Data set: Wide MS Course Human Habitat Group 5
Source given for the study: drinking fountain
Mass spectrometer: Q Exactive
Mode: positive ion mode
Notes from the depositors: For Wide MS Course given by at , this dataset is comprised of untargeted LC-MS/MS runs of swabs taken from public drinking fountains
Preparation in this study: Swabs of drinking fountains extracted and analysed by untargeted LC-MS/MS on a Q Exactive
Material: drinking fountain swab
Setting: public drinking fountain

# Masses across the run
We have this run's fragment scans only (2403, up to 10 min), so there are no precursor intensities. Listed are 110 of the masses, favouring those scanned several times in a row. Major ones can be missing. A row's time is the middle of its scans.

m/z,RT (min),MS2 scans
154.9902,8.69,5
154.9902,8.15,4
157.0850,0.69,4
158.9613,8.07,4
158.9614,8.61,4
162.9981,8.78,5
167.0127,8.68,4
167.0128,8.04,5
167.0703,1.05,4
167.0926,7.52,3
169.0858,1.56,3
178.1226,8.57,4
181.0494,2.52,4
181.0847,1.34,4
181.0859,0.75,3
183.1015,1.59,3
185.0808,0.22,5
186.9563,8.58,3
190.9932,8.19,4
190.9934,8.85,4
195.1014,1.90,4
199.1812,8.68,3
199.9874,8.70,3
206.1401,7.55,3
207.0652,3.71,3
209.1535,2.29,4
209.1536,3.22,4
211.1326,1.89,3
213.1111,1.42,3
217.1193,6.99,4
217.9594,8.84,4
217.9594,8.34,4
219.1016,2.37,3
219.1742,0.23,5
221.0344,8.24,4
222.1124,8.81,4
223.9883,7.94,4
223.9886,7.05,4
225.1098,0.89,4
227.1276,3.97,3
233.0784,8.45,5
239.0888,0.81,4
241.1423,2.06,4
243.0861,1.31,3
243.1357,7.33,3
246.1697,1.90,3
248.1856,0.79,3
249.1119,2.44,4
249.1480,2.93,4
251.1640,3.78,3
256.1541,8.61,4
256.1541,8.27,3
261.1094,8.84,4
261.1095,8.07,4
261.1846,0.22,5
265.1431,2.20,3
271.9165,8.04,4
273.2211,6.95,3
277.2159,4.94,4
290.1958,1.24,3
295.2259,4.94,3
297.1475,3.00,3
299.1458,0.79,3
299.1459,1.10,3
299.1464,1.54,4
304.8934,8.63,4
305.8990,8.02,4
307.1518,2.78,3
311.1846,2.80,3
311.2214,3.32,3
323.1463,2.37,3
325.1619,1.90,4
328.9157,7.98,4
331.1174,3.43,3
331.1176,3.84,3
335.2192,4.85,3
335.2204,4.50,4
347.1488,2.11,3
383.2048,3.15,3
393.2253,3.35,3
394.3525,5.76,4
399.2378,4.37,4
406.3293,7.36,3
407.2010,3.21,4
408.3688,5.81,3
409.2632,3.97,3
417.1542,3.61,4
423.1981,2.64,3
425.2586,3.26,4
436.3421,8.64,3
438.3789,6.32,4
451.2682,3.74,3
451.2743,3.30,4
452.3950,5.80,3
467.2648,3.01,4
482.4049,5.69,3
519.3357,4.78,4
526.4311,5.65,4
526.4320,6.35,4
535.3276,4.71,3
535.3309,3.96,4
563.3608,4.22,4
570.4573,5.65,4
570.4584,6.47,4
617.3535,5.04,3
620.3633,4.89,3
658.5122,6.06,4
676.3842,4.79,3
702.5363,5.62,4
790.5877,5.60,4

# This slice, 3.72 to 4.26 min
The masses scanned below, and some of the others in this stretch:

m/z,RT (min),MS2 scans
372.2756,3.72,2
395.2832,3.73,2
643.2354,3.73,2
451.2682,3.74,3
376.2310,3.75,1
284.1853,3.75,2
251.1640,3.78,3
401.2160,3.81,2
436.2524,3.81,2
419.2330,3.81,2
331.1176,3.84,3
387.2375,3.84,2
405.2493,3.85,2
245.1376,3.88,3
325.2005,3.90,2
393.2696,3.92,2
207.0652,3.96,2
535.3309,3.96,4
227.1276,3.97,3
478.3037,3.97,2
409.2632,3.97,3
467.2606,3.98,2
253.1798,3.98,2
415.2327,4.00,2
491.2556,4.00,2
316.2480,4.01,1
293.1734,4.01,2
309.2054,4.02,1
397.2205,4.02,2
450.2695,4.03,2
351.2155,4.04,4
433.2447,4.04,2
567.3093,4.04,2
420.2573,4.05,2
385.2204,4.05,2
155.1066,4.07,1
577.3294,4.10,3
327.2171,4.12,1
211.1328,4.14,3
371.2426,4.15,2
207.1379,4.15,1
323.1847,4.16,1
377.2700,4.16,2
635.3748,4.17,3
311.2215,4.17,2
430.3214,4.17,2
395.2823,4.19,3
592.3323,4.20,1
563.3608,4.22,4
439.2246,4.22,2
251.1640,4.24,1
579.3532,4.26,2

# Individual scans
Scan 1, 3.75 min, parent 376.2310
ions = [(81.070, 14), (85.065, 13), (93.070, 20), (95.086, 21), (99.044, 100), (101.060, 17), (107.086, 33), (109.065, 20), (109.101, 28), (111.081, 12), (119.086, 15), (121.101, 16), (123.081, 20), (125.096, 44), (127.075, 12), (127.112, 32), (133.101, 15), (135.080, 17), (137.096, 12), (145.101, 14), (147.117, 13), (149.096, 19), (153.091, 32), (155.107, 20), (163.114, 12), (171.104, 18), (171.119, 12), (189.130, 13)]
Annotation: Candidate ion formulas, none certain: C16H35NNaO7+ 0.53; C22H34NO2S+ 0.46. Top candidate: [M+Na]+ of C16H35NO7. If C16H35NNaO7+: assigned product ions: 155.107 C9H15O2+, 147.117 C11H15+, 145.101 C11H13+, 137.096 C9H13O+, 127.112 C8H15O+, 127.075 C7H11O2+, 119.086 C9H11+, 111.081 C7H11O+, 109.101 C8H13+, 109.065 C7H9O+, 107.086 C8H11+, 101.060 C5H9O2+, 99.044 C5H7O2+, 95.086 C7H11+, 93.070 C7H9+, 85.065 C5H9O+, 81.070 C6H9+.

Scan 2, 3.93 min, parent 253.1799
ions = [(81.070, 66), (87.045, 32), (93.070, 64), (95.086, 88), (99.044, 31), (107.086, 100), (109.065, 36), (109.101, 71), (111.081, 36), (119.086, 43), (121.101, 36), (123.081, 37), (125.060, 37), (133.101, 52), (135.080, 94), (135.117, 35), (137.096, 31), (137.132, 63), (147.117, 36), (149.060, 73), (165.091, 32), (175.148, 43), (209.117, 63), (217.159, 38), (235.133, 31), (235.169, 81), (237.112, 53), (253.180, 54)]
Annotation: Ion C15H25O3+, likely [M+H]+ of C15H24O3; structure open.
Assigned peaks: 81.070 C6H9+; 87.045 C4H7O2+; 93.070 C7H9+; 95.086 C7H11+; 99.044 C5H7O2+; 107.086 C8H11+; 109.065 C7H9O+; 109.101 C8H13+; 111.081 C7H11O+; 119.086 C9H11+; 125.060 C7H9O2+; 135.117 C10H15+; 137.096 C9H13O+; 137.132 C10H17+; 147.117 C11H15+; 165.091 C10H13O2+ (loss of C5H12O); 175.148 C13H19+ (loss of C2H6O3); 209.117 C12H17O3+ (loss of C3H8); 217.159 C15H21O+ (loss of 2 H2O); 235.169 C15H23O2+ (loss of H2O); 253.180 precursor

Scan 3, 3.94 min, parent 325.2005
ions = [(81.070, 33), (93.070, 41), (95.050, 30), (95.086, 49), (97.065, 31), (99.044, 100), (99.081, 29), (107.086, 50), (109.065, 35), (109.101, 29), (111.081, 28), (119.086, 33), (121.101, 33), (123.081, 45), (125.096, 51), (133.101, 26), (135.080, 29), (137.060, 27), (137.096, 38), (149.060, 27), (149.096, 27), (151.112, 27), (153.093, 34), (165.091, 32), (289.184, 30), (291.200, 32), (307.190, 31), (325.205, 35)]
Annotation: Ion C18H29O5+, likely [M+H]+ of C18H28O5; structure open.
Assigned peaks: 81.070 C6H9+; 93.070 C7H9+; 95.050 C6H7O+; 95.086 C7H11+; 97.065 C6H9O+; 99.044 C5H7O2+; 99.081 C6H11O+; 107.086 C8H11+; 109.065 C7H9O+; 109.101 C8H13+; 111.081 C7H11O+; 119.086 C9H11+; 137.060 C8H9O2+; 137.096 C9H13O+; 149.060 C9H9O2+; 151.112 C10H15O+; 165.091 C10H13O2+; 307.190 C18H27O4+ (loss of H2O); 325.205 precursor
Structure candidates for C18H28O5 [M+H]+, most likely first: Hymeglusin, CC(=CC(=O)O)C=C(C)CC(C)CCCCC1OC(=O)C1CO (0.09); CC12CC3OCCCC3OC1CC1OC3CCCOC3CC1O2 (0.05); other (0.86)

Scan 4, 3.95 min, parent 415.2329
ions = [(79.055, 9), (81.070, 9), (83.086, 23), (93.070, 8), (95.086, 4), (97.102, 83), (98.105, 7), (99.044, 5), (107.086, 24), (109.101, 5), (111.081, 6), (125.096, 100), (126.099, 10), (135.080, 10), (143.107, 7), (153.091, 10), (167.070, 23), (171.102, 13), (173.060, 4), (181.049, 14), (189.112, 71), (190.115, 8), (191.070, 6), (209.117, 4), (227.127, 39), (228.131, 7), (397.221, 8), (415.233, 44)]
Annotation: Composition C21H35O8+; not identified further.
Assigned peaks: 79.055 C6H7+; 81.070 C6H9+; 83.086 C6H11+; 93.070 C7H9+; 97.102 C7H13+; 99.044 C5H7O2+; 107.086 C8H11+; 109.101 C8H13+; 111.081 C7H11O+; 143.107 C8H15O2+; 167.070 C9H11O3+; 171.102 C9H15O3+; 173.060 C11H9O2+; 181.049 C9H9O4+; 189.112 C9H17O4+; 191.070 C11H11O3+; 209.117 C12H17O3+; 227.127 C12H19O4+; 397.221 C21H33O7+ (loss of H2O); 415.233 precursor

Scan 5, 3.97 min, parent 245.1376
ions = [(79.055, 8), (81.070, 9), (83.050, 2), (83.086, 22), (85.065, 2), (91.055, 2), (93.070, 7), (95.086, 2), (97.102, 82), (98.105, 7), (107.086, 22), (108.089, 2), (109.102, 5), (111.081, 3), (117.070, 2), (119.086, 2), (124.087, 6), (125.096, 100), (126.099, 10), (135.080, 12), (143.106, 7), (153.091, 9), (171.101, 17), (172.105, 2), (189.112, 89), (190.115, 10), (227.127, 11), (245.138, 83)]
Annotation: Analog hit: Diethyl 2-methyl-3-oxosuccinate | CCOC(=O)C(=O)C(C)C(=O)OCC | [M+H]+ | delta +42.0470 | +C3H6. Formula C12H20O5, [M+H]+. Treat the relationship as a lead only.
Assigned peaks: 79.055 C6H7+; 81.070 C6H9+; 83.086 C6H11+; 93.070 C7H9+; 97.102 C7H13+; 107.086 C8H11+; 109.102 C8H13+; 111.081 C7H11O+; 171.101 C9H15O3+ (loss of C3H6O2); 189.112 C9H17O4+ (loss of C3H4O); 245.138 precursor

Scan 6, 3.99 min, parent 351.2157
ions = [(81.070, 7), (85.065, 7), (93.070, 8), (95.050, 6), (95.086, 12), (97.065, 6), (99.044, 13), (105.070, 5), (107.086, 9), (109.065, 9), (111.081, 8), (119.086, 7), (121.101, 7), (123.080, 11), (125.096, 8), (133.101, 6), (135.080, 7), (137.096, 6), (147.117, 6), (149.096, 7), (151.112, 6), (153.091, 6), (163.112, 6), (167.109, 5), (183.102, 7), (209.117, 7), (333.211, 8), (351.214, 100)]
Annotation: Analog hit: FA 18:3;O2 | [M+H-H2O]+ | delta +58.0055 | +C2H2O2. Ion formula C20H31O5+. The scaffold is a hypothesis.
Assigned peaks: 81.070 C6H9+; 85.065 C5H9O+; 93.070 C7H9+; 95.050 C6H7O+; 95.086 C7H11+; 97.065 C6H9O+; 105.070 C8H9+; 107.086 C8H11+; 109.065 C7H9O+; 111.081 C7H11O+; 119.086 C9H11+; 137.096 C9H13O+; 147.117 C11H15+; 151.112 C10H15O+; 163.112 C11H15O+; 183.102 C10H15O3+; 209.117 C12H17O3+; 351.214 precursor

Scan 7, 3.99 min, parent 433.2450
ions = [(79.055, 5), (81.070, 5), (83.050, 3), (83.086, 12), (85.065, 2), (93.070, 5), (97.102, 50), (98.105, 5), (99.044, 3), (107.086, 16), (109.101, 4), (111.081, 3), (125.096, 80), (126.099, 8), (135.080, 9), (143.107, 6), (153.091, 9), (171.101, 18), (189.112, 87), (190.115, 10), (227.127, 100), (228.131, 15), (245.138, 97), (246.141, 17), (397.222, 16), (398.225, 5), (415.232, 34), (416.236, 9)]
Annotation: Best ion formula, uncertain: C21H37O9+.
Assigned peaks: 79.055 C6H7+; 81.070 C6H9+; 83.086 C6H11+; 93.070 C7H9+; 97.102 C7H13+; 107.086 C8H11+; 109.101 C8H13+; 143.107 C8H15O2+; 171.101 C9H15O3+; 189.112 C9H17O4+; 227.127 C12H19O4+; 245.138 C12H21O5+; 397.222 C21H33O7+ (loss of 2 H2O); 415.232 C21H35O8+ (loss of H2O)

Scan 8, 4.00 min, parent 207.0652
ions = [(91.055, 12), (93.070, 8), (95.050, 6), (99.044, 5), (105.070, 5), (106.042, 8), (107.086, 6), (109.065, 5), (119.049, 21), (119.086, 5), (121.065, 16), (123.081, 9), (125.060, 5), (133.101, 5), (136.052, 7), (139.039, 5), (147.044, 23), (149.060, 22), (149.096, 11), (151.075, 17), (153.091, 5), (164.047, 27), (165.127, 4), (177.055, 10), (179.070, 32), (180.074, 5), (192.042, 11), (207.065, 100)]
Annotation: Composition C11H11O4+; not identified further.
Assigned peaks: 91.055 C7H7+; 93.070 C7H9+; 95.050 C6H7O+; 99.044 C5H7O2+; 105.070 C8H9+; 106.042 C7H6O+•; 107.086 C8H11+ (loss of C3O4); 109.065 C7H9O+ (loss of C4H2O3); 119.049 C8H7O+ (loss of C3H4O3); 119.086 C9H11+ (loss of C2O4); 121.065 C8H9O+ (loss of C3H2O3); 125.060 C7H9O2+ (loss of C4H2O2); 136.052 C8H8O2+•; 139.039 C7H7O3+ (loss of C4H4O); 147.044 C9H7O2+ (loss of C2H4O2); 149.060 C9H9O2+ (loss of C2H2O2); 151.075 C9H11O2+ (loss of C2O2); 164.047 C9H8O3+•; 177.055 C10H9O3+ (loss of CH2O); 179.070 C10H11O3+ (loss of CO); 192.042 C10H8O4+•; 207.065 precursor

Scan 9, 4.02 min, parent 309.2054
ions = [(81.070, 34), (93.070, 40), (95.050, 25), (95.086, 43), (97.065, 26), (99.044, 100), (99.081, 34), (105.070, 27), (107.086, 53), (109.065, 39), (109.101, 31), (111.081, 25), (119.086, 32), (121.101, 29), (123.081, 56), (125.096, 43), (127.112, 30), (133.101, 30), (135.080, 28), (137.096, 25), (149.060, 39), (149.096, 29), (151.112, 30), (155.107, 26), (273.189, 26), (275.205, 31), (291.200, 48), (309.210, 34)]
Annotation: Composition C18H29O4+; not identified further.
Assigned peaks: 81.070 C6H9+; 93.070 C7H9+; 95.050 C6H7O+; 95.086 C7H11+; 97.065 C6H9O+; 99.044 C5H7O2+; 99.081 C6H11O+; 105.070 C8H9+; 107.086 C8H11+; 109.065 C7H9O+; 109.101 C8H13+; 111.081 C7H11O+; 119.086 C9H11+; 127.112 C8H15O+; 137.096 C9H13O+; 149.060 C9H9O2+; 151.112 C10H15O+; 155.107 C9H15O2+; 309.210 precursor

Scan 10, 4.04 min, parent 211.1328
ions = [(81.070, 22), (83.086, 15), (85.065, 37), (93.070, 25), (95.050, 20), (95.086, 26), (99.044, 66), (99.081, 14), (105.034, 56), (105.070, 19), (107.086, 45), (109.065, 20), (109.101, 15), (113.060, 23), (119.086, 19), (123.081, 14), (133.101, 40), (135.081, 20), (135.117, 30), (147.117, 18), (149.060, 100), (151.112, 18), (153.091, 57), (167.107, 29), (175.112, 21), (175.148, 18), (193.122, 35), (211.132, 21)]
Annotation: Composition C12H19O3+; not identified further.
Assigned peaks: 81.070 C6H9+; 83.086 C6H11+; 85.065 C5H9O+; 93.070 C7H9+; 95.050 C6H7O+; 95.086 C7H11+; 99.044 C5H7O2+; 99.081 C6H11O+; 105.034 C7H5O+; 105.070 C8H9+; 107.086 C8H11+; 109.065 C7H9O+; 109.101 C8H13+; 113.060 C6H9O2+ (loss of C6H10O); 119.086 C9H11+ (loss of C3H8O3); 135.117 C10H15+ (loss of C2H4O3); 147.117 C11H15+ (loss of CH2O2 + H2O); 149.060 C9H9O2+; 151.112 C10H15O+ (loss of C2H4O2); 167.107 C10H15O2+ (loss of C2H4O); 175.112 C12H15O+ (loss of 2 H2O); 193.122 C12H17O2+ (loss of H2O); 211.132 precursor

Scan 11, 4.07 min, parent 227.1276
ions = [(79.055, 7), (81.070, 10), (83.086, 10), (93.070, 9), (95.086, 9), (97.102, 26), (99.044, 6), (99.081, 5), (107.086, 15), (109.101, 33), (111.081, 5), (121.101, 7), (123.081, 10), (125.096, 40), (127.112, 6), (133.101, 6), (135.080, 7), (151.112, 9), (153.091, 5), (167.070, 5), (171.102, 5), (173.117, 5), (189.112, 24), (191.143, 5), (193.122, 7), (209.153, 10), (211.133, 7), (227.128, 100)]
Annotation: Composition C12H19O4+; not identified further. Possibly formed in the source.
Assigned peaks: 79.055 C6H7+; 81.070 C6H9+; 83.086 C6H11+; 93.070 C7H9+; 95.086 C7H11+; 97.102 C7H13+; 99.044 C5H7O2+; 99.081 C6H11O+; 107.086 C8H11+; 109.101 C8H13+; 111.081 C7H11O+; 127.112 C8H15O+; 151.112 C10H15O+ (loss of C2H4O3); 167.070 C9H11O3+ (loss of C3H8O); 171.102 C9H15O3+ (loss of C3H4O); 173.117 C9H17O3+ (loss of C3H2O); 189.112 C9H17O4+ (loss of C3H2); 227.128 precursor

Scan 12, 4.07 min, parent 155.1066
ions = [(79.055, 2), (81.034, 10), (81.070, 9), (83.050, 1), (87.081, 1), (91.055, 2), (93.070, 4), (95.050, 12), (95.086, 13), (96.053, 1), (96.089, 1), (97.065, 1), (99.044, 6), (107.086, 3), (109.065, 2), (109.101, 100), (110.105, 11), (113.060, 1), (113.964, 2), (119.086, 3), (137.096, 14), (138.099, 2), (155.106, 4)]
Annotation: Composition C9H15O2+; not identified further.
Assigned peaks: 81.034 C5H5O+ (loss of C4H10O); 81.070 C6H9+ (loss of C3H6O2); 93.070 C7H9+ (loss of C2H6O2); 95.050 C6H7O+ (loss of C3H8O); 95.086 C7H11+ (loss of C2H4O2); 99.044 C5H7O2+ (loss of C4H8); 109.101 C8H13+ (loss of CH2O2); 137.096 C9H13O+ (loss of H2O); 155.106 precursor

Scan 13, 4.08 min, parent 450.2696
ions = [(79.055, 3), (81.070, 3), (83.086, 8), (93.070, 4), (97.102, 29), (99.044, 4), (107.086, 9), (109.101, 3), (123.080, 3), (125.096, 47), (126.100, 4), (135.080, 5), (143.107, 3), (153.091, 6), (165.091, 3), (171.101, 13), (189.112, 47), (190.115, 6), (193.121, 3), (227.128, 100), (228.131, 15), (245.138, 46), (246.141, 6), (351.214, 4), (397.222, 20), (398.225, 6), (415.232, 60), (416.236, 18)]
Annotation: Best ion formula, uncertain: C21H40NO9+.
Assigned peaks: 83.086 C6H11+; 97.102 C7H13+; 99.044 C5H7O2+; 107.086 C8H11+; 171.101 C9H15O3+; 189.112 C9H17O4+; 227.128 C12H19O4+; 245.138 C12H21O5+; 397.222 C21H33O7+ (loss of 2 H2O + NH3); 415.232 C21H35O8+ (loss of H2O + NH3)

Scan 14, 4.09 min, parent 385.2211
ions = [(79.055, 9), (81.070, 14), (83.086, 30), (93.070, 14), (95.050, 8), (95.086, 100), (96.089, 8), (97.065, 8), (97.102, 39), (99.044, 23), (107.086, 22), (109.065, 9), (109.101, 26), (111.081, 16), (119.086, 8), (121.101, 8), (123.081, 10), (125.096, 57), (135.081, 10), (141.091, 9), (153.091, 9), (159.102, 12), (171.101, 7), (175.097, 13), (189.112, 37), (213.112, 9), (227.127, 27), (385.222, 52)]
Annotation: Composition C20H33O7+; not identified further. Another ion of the same compound would help confirm this.
Assigned peaks: 79.055 C6H7+; 81.070 C6H9+; 83.086 C6H11+; 93.070 C7H9+; 95.050 C6H7O+; 95.086 C7H11+; 97.065 C6H9O+; 97.102 C7H13+; 99.044 C5H7O2+; 107.086 C8H11+; 109.065 C7H9O+; 109.101 C8H13+; 111.081 C7H11O+; 119.086 C9H11+; 141.091 C8H13O2+; 159.102 C8H15O3+; 171.101 C9H15O3+; 175.097 C8H15O4+; 189.112 C9H17O4+; 213.112 C11H17O4+; 227.127 C12H19O4+; 385.222 precursor

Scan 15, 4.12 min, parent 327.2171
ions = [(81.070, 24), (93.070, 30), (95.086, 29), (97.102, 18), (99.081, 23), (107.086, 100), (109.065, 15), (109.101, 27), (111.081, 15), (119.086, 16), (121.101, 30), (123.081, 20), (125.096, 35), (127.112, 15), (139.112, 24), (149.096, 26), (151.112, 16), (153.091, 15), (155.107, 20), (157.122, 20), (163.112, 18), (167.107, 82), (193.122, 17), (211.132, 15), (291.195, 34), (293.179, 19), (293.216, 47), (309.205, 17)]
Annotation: Ion C18H31O5+, likely [M+H]+ of C18H30O5; structure open.
Assigned peaks: 81.070 C6H9+; 93.070 C7H9+; 95.086 C7H11+; 97.102 C7H13+; 99.081 C6H11O+; 107.086 C8H11+; 109.065 C7H9O+; 109.101 C8H13+; 111.081 C7H11O+; 119.086 C9H11+; 127.112 C8H15O+; 139.112 C9H15O+; 151.112 C10H15O+; 155.107 C9H15O2+; 157.122 C9H17O2+; 163.112 C11H15O+; 167.107 C10H15O2+; 193.122 C12H17O2+; 211.132 C12H19O3+; 291.195 C18H27O3+ (loss of 2 H2O); 309.205 C18H29O4+ (loss of H2O)

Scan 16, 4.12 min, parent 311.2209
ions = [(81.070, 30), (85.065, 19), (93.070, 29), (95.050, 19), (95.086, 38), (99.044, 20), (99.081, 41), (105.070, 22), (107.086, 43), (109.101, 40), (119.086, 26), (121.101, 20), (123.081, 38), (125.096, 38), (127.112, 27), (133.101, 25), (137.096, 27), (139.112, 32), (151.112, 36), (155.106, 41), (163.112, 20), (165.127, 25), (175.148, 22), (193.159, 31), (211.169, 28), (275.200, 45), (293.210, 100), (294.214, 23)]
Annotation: Composition C18H31O4+; not identified further.
Assigned peaks: 81.070 C6H9+; 85.065 C5H9O+; 93.070 C7H9+; 95.050 C6H7O+; 95.086 C7H11+; 99.044 C5H7O2+; 99.081 C6H11O+; 105.070 C8H9+; 107.086 C8H11+; 109.101 C8H13+; 119.086 C9H11+; 127.112 C8H15O+; 137.096 C9H13O+; 139.112 C9H15O+; 151.112 C10H15O+; 155.106 C9H15O2+; 163.112 C11H15O+; 165.127 C11H17O+; 175.148 C13H19+; 193.159 C13H21O+; 211.169 C13H23O2+; 275.200 C18H27O2+ (loss of 2 H2O); 293.210 C18H29O3+ (loss of H2O)

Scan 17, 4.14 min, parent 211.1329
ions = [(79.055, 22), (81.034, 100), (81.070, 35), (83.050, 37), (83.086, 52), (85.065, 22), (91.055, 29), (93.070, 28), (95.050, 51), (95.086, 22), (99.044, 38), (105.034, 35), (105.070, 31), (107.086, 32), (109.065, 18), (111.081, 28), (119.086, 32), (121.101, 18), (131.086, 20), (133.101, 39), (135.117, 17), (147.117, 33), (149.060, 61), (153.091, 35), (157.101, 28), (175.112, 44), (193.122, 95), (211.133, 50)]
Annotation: Composition C12H19O3+; not identified further.
Assigned peaks: 79.055 C6H7+; 81.034 C5H5O+; 81.070 C6H9+; 83.050 C5H7O+; 83.086 C6H11+; 85.065 C5H9O+; 91.055 C7H7+; 93.070 C7H9+; 95.050 C6H7O+; 95.086 C7H11+; 99.044 C5H7O2+; 105.034 C7H5O+; 105.070 C8H9+; 107.086 C8H11+; 109.065 C7H9O+; 111.081 C7H11O+; 119.086 C9H11+ (loss of C3H8O3); 131.086 C10H11+; 135.117 C10H15+ (loss of C2H4O3); 147.117 C11H15+ (loss of CH2O2 + H2O); 149.060 C9H9O2+; 157.101 C12H13+ (loss of 3 H2O); 175.112 C12H15O+ (loss of 2 H2O); 193.122 C12H17O2+ (loss of H2O); 211.133 precursor

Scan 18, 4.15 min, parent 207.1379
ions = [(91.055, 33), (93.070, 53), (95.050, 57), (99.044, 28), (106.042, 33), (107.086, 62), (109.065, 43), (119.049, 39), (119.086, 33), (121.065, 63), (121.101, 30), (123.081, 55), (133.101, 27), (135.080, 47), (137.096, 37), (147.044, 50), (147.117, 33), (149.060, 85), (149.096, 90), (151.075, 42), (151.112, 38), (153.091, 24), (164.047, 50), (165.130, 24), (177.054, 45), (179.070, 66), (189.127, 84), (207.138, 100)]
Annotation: Composition C13H19O2+; not identified further.
Assigned peaks: 91.055 C7H7+; 93.070 C7H9+; 95.050 C6H7O+; 99.044 C5H7O2+; 106.042 C7H6O+•; 107.086 C8H11+; 109.065 C7H9O+ (loss of C6H10O); 119.049 C8H7O+ (loss of C5H12O); 119.086 C9H11+ (loss of C4H8O2); 121.065 C8H9O+ (loss of C5H10O); 137.096 C9H13O+ (loss of C4H6O); 147.117 C11H15+ (loss of C2H4O2); 149.060 C9H9O2+ (loss of C4H10); 151.075 C9H11O2+ (loss of C4H8); 151.112 C10H15O+ (loss of C3H4O); 189.127 C13H17O+ (loss of H2O); 207.138 precursor

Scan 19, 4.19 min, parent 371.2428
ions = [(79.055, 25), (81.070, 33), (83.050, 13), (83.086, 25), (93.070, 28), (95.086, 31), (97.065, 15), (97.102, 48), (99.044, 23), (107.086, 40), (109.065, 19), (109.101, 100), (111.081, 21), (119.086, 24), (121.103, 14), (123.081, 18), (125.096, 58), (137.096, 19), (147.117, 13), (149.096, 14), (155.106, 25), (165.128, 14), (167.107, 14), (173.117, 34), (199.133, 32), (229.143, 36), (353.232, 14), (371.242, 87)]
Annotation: C20H35O6+ fits the precursor's mass; [M+H]+ of C20H34O6. Structure not assigned.
Assigned peaks: 79.055 C6H7+; 81.070 C6H9+; 83.050 C5H7O+; 83.086 C6H11+; 93.070 C7H9+; 95.086 C7H11+; 97.065 C6H9O+; 97.102 C7H13+; 99.044 C5H7O2+; 107.086 C8H11+; 109.065 C7H9O+; 109.101 C8H13+; 111.081 C7H11O+; 119.086 C9H11+; 137.096 C9H13O+; 147.117 C11H15+; 155.106 C9H15O2+; 165.128 C11H17O+; 167.107 C10H15O2+; 173.117 C9H17O3+; 199.133 C11H19O3+; 229.143 C12H21O4+; 353.232 C20H33O5+ (loss of H2O); 371.242 precursor

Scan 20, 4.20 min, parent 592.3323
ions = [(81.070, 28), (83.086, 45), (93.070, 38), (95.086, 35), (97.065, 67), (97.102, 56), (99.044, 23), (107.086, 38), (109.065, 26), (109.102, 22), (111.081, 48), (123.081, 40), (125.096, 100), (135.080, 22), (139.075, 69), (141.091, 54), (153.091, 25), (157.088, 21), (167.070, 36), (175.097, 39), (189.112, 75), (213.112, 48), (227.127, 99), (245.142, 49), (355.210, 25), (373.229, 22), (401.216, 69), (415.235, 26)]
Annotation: Candidate ion formulas, none certain: C28H50NO12+ 0.83. If C28H50NO12+: assigned ions: 401.216 C20H33O8+, 355.210 C19H31O6+, 227.127 C12H19O4+, 213.112 C11H17O4+, 189.112 C9H17O4+, 175.097 C8H15O4+, 167.070 C9H11O3+, 141.091 C8H13O2+, 139.075 C8H11O2+, 111.081 C7H11O+, 109.102 C8H13+, 109.065 C7H9O+, 107.086 C8H11+, 99.044 C5H7O2+, 97.102 C7H13+, 97.065 C6H9O+, 95.086 C7H11+, 93.070 C7H9+, 83.086 C6H11+, 81.070 C6H9+.

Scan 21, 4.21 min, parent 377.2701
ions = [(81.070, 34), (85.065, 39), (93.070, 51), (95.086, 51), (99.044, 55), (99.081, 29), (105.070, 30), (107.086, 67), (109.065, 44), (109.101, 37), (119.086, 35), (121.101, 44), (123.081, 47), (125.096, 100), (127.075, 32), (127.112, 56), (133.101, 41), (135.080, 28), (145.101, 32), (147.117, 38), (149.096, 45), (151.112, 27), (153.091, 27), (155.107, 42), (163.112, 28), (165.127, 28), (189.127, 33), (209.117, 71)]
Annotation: Formula only (level 4): ion C23H37O4+; adduct uncertain.
Assigned peaks: 81.070 C6H9+; 85.065 C5H9O+; 93.070 C7H9+; 95.086 C7H11+; 99.044 C5H7O2+; 99.081 C6H11O+; 105.070 C8H9+; 107.086 C8H11+; 109.065 C7H9O+; 109.101 C8H13+; 119.086 C9H11+; 127.075 C7H11O2+; 127.112 C8H15O+; 145.101 C11H13+; 147.117 C11H15+; 151.112 C10H15O+; 155.107 C9H15O2+; 163.112 C11H15O+; 165.127 C11H17O+; 189.127 C13H17O+; 209.117 C12H17O3+

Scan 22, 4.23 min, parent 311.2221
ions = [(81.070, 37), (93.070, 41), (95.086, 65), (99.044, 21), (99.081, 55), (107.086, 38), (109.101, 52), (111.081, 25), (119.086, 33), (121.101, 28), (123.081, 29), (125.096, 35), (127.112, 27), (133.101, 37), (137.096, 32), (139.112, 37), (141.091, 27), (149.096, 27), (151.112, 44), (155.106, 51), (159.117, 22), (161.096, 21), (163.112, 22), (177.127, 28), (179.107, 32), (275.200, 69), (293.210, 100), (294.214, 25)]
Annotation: Composition C18H31O4+; not identified further.
Assigned peaks: 81.070 C6H9+; 93.070 C7H9+; 95.086 C7H11+; 99.044 C5H7O2+; 99.081 C6H11O+; 107.086 C8H11+; 109.101 C8H13+; 111.081 C7H11O+; 119.086 C9H11+; 127.112 C8H15O+; 137.096 C9H13O+; 139.112 C9H15O+; 141.091 C8H13O2+; 151.112 C10H15O+; 155.106 C9H15O2+; 159.117 C12H15+; 161.096 C11H13O+; 163.112 C11H15O+; 177.127 C12H17O+; 179.107 C11H15O2+; 275.200 C18H27O2+ (loss of 2 H2O); 293.210 C18H29O3+ (loss of H2O)

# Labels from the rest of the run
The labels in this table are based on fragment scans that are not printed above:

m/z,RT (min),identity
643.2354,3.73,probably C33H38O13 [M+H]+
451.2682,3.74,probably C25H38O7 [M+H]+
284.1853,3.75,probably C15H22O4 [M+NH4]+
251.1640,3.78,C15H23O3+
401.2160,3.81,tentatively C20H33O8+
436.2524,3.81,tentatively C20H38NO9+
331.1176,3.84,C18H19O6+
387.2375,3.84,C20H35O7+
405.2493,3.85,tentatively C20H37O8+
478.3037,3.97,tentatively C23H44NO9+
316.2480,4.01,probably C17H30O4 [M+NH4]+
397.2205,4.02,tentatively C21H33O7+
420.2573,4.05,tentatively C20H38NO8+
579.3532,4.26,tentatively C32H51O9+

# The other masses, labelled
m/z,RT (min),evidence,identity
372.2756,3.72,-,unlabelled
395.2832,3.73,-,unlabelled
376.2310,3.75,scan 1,unlabelled
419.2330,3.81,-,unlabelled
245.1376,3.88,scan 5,probably C12H20O5 [M+H]+
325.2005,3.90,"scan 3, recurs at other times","probably C18H28O5 [M+H]+ (perhaps background, or a peak's tail)"
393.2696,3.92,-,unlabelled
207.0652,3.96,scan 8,C11H11O4+
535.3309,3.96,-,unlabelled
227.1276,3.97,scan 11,C12H19O4+
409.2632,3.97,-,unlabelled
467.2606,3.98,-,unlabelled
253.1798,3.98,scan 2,probably C15H24O3 [M+H]+
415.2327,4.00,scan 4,C21H35O8+
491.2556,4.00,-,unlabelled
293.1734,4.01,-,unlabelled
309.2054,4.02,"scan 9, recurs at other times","C18H29O4+ (perhaps background, or a peak's tail)"
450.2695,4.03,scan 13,tentatively C21H40NO9+
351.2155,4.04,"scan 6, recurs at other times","C20H31O5+ (perhaps background, or a peak's tail)"
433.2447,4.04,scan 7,tentatively C21H37O9+
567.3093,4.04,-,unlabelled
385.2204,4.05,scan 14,probably C20H33O7+
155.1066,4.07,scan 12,C9H15O2+
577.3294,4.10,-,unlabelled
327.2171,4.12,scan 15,probably C18H30O5 [M+H]+
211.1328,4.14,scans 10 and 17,C12H19O3+
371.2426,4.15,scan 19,probably C20H34O6 [M+H]+
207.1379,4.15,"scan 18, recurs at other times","C13H19O2+ (perhaps background, or a peak's tail)"
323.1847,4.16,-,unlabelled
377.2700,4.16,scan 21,C23H37O4+
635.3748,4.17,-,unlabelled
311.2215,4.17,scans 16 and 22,C18H31O4+
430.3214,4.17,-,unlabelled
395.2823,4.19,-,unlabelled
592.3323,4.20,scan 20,unlabelled
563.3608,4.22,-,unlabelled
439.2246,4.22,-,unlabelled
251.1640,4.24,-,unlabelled